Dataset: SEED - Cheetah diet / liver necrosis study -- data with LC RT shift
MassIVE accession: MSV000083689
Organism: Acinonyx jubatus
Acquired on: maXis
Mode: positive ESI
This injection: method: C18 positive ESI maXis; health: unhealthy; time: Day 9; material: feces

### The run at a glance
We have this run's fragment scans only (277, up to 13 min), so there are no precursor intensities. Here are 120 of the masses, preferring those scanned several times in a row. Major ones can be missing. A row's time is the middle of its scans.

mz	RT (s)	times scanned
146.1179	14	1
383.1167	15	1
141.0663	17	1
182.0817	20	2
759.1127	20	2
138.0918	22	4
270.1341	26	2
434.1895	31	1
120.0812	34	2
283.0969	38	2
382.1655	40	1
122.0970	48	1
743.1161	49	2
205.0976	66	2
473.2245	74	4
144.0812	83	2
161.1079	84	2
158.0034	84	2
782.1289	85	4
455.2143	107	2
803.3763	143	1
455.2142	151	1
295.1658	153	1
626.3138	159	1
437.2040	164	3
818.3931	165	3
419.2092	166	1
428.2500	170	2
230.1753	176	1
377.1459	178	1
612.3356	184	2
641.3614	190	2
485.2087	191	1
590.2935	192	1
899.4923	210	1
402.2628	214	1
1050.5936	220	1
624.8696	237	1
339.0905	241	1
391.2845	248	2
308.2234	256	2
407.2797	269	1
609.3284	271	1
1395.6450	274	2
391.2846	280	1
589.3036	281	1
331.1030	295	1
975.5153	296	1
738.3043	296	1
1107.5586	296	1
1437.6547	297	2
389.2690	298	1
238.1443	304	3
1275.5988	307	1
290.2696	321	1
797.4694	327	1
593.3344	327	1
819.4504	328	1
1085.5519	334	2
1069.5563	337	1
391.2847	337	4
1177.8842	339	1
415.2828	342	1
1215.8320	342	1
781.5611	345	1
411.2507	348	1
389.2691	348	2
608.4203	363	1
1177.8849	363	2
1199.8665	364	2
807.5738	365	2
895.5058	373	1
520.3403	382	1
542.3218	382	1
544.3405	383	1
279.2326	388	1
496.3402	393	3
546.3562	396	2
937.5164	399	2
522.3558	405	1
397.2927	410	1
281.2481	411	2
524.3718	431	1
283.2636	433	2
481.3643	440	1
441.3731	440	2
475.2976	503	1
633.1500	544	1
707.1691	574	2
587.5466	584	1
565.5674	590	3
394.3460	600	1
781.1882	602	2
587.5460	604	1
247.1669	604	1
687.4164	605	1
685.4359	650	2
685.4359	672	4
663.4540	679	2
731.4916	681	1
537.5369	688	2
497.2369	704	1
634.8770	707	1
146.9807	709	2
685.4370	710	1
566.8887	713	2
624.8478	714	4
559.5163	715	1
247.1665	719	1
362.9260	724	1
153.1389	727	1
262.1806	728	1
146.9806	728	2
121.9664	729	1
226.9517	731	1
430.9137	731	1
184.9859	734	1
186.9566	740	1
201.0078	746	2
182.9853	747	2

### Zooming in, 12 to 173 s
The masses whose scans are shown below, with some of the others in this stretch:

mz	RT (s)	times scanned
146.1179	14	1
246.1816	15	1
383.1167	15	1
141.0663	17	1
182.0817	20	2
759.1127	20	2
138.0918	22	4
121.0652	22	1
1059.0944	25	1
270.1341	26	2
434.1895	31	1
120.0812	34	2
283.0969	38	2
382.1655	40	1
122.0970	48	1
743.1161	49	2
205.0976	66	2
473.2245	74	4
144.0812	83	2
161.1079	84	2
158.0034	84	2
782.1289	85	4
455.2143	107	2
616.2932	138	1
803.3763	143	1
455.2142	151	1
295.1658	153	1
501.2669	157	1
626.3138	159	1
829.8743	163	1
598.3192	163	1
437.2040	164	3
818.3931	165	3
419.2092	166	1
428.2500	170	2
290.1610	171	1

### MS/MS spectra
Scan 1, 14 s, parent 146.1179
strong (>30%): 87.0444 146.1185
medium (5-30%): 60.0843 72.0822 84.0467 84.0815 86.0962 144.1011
[M]+ of C7H16NO2; best candidate, uncertain: Acetylcholine, CC(=O)OCC[N+](C)(C)C.
Ranked candidates for C7H16NO2 [M]+: Acetylcholine, CC(=O)OCC[N+](C)(C)C (0.57) | Deoxycarnitine, C[N+](C)(C)CCCC(=O)O (0.09) | not listed (0.34)

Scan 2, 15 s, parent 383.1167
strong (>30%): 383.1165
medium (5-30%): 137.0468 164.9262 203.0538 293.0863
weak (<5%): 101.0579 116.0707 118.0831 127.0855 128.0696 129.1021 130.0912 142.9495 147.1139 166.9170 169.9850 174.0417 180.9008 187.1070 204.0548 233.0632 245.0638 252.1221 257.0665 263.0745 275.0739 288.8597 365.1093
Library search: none. No formula scored well. Precursor loses C6H12O6 to 203.0538. Small ions: 174.0417 C7H4N5O+, 147.1139 C6H15N2O2+, 116.0707 C5H10NO2+.

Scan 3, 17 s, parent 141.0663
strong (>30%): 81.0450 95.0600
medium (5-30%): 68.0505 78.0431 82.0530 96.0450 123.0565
[M+H]+ of C6H8N2O2, probably imidazole propionate, O=C(O)CCc1c[nH]cn1.
Ranked candidates for C6H8N2O2 [M+H]+: imidazole propionate, O=C(O)CCc1c[nH]cn1 (0.71) | not listed (0.29)

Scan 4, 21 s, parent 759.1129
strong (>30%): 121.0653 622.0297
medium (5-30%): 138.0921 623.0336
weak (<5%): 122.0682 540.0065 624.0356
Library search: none. No formula scored well. Small ions: 138.0921 C8H12NO+, 121.0653 C8H9O+.

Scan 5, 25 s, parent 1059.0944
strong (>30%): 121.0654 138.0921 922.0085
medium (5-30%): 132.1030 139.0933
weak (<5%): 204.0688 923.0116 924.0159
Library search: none. No formula scored well. Small ions: 138.0921 C8H12NO+, 132.1030 C6H14NO2+, 121.0654 C8H9O+.

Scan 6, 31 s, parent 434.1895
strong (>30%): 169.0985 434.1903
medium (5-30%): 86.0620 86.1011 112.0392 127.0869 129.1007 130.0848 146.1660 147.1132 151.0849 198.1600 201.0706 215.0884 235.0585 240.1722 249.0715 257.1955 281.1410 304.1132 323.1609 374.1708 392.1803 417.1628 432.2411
C17H32N5O4S2+; most likely C17H31N5O4S2 as [M+H]+. No structure assigned. This scan alone may not settle the call.

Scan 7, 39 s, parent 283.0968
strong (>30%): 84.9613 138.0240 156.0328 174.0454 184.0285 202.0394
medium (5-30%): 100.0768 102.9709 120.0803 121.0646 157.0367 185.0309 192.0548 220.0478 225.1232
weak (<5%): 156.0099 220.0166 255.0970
Likely calcium adduct ion: CaC11H19N2O4+.

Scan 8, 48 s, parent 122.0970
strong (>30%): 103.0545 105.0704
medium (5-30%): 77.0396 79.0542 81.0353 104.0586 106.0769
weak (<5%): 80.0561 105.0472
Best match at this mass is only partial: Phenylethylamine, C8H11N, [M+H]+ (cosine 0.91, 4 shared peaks). Ranked ion formulas (unconfirmed): C8H12N+ 0.51. Precursor loses NH3 to 105.0704, C2H7N to 77.0396. Small ions: 105.0704 C8H9+, 79.0542 C6H7+.

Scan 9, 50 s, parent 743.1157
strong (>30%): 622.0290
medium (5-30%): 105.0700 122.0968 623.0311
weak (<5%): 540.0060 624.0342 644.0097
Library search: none. No formula scored well. Small ions: 122.0968 C8H12N+, 105.0700 C8H9+.

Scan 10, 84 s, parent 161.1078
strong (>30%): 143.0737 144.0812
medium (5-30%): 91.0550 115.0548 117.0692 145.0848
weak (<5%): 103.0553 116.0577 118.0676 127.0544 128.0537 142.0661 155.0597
[M+H]+ of C10H12N2, probably Tryptamine, NCCc1c[nH]c2ccccc12.
Ranked candidates for C10H12N2 [M+H]+: Tryptamine, NCCc1c[nH]c2ccccc12 (0.83) | not listed (0.17)

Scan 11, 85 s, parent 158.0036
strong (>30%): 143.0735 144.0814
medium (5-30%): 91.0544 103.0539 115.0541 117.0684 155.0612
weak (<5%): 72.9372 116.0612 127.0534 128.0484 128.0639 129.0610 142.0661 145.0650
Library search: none. No formula scored well.

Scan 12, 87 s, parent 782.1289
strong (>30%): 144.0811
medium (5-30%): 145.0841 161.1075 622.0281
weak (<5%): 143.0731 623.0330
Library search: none. No formula scored well. Small ions: 161.1075 C10H13N2+, 144.0811 C10H10N+.

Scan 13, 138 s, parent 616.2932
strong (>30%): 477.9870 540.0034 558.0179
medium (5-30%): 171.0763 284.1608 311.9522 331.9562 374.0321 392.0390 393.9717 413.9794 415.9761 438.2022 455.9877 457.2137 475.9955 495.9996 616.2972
Tentative composition C25H42N7O11+. This scan alone may not settle the call. Some main peaks are unassigned, so the spectrum may be mixed.

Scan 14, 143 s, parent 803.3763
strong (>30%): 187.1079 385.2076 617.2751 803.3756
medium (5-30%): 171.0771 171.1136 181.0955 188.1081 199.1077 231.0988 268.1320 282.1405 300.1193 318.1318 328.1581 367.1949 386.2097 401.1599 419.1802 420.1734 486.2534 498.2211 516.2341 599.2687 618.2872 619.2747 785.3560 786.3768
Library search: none. No formula scored well. Small ions: 171.1136 C8H15N2O2+, 171.0771 C7H11N2O3+.

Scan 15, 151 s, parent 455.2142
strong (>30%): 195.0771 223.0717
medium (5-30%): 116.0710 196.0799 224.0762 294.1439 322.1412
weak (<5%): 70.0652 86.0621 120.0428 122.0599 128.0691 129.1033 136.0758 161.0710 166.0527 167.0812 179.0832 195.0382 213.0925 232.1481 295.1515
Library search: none. Ranked ion formulas (unconfirmed): C20H31N4O8+ 0.13. Small ions: 116.0710 C5H10NO2+.

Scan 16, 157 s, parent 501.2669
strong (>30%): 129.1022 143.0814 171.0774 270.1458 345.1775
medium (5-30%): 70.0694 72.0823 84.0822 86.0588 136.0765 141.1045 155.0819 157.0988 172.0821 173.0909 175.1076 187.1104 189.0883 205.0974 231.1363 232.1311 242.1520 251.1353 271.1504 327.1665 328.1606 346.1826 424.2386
C21H37N6O8+; most likely C21H36N6O8 as [M+H]+. No structure assigned. This scan alone may not settle the call.
Ranked candidates for C21H36N6O8 [M+H]+: CC(C)C(NC(=O)CN)C(=O)NCC(=O)NC(C(=O)N1CC(O)CC1C(=O)NCC(=O)O)C(C)C (in silico) (0.12) | not listed (0.88)

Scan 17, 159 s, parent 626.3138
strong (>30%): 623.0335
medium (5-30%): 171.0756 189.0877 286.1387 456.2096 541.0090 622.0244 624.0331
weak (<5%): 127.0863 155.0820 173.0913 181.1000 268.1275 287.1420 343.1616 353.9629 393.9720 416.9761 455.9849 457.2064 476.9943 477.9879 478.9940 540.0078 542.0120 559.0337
Tentative composition C27H44N7O10+. Some main peaks are unassigned, so the spectrum may be mixed.

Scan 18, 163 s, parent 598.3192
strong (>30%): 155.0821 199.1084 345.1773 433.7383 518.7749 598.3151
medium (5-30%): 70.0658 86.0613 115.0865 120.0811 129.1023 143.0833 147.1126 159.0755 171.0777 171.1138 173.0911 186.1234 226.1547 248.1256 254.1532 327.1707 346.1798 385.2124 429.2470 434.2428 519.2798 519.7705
Tentative composition C26H44N7O9+. The call may need more than this one scan.

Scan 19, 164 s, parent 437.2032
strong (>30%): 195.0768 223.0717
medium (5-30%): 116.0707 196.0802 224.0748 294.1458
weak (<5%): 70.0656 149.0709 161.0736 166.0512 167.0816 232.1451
Tentative composition C20H29N4O7+.

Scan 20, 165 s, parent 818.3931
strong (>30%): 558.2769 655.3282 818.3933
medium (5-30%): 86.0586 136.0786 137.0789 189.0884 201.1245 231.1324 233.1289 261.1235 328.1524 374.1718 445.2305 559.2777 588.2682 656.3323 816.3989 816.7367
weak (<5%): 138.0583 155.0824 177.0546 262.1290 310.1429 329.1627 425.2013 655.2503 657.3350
Tentative composition C38H56N7O13+.

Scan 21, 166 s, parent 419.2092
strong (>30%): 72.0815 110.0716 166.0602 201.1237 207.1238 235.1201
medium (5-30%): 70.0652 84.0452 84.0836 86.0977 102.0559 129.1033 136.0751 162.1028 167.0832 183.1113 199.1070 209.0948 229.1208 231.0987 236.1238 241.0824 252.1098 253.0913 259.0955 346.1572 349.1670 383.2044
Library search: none. No formula scored well. Small ions: 129.1033 C6H13N2O+, 110.0716 C5H8N3+, 102.0559 C4H8NO2+, 84.0452 C4H6NO+, 72.0815 C4H10N+.

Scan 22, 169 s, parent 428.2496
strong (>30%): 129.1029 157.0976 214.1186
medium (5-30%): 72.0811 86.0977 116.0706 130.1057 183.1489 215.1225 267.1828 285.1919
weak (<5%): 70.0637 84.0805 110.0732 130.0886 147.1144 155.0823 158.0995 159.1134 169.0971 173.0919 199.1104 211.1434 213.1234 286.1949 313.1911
[M+H]+ of C19H33N5O6; a weak lead is CC(C)C(NC(=O)CN)C(=O)NCC(=O)NC(C(=O)N1CCCC1C(=O)O)C(C)C or something close to it. Likely class: Polypeptides.

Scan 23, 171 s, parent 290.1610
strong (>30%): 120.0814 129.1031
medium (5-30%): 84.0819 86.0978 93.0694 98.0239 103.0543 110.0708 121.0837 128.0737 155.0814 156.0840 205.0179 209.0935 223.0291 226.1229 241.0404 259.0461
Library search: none. Ranked ion formulas (unconfirmed): C14H20N5O2+ 0.10. Small ions: 129.1031 C6H13N2O+, 103.0543 C8H7+, 98.0239 C4H4NO2+.

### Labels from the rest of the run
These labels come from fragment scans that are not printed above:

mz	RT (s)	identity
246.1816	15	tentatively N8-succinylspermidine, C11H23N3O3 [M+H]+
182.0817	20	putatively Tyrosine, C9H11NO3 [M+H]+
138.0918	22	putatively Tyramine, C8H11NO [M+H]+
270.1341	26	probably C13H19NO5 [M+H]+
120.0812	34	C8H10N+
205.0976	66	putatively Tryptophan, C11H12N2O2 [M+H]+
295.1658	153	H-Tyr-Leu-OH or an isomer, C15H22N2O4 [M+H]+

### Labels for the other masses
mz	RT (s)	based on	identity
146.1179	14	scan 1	tentatively Acetylcholine, C7H16NO2 [M]+
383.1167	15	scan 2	unknown
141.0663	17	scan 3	likely imidazole propionate, C6H8N2O2 [M+H]+
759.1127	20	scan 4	unknown
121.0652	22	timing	probably [M+H-NH3]+ of the molecule that gives 138.0918 (putatively Tyramine)
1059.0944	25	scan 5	unknown
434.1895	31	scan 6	probably C17H31N5O4S2 [M+H]+
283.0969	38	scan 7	probably a calcium adduct ion
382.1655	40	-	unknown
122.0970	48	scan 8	unknown
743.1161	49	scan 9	unknown
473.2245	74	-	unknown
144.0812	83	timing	probably [M+H-NH3]+ of the molecule that gives 161.1079 (likely Tryptamine)
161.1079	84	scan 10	likely Tryptamine, C10H12N2 [M+H]+
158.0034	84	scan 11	unknown
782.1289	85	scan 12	unknown
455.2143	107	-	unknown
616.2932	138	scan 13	tentatively C25H42N7O11+ (the spectrum may be mixed)
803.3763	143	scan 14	unknown
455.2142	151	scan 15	unknown
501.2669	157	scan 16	probably C21H36N6O8 [M+H]+
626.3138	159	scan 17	tentatively C27H44N7O10+ (the spectrum may be mixed)
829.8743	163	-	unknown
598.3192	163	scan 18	tentatively C26H44N7O9+
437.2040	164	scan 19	tentatively C20H29N4O7+
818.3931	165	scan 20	tentatively C38H56N7O13+
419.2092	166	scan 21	unknown
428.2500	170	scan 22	tentatively CC(C)C(NC(=O)CN)C(=O)NCC(=O)NC(C(=O)N1CCCC1C(=O)O)C(C)C or an isomer, C19H33N5O6 [M+H]+
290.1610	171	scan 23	unknown

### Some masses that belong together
- At 22 s, 2 masses probably come from one molecule, putatively Tyramine (C8H11NO): 138.0918 [M+H]+ and 121.0652 [M+H-NH3]+.
- At 84 s, 2 masses probably come from one molecule, likely Tryptamine (C10H12N2): 161.1079 [M+H]+ and 144.0812 [M+H-NH3]+.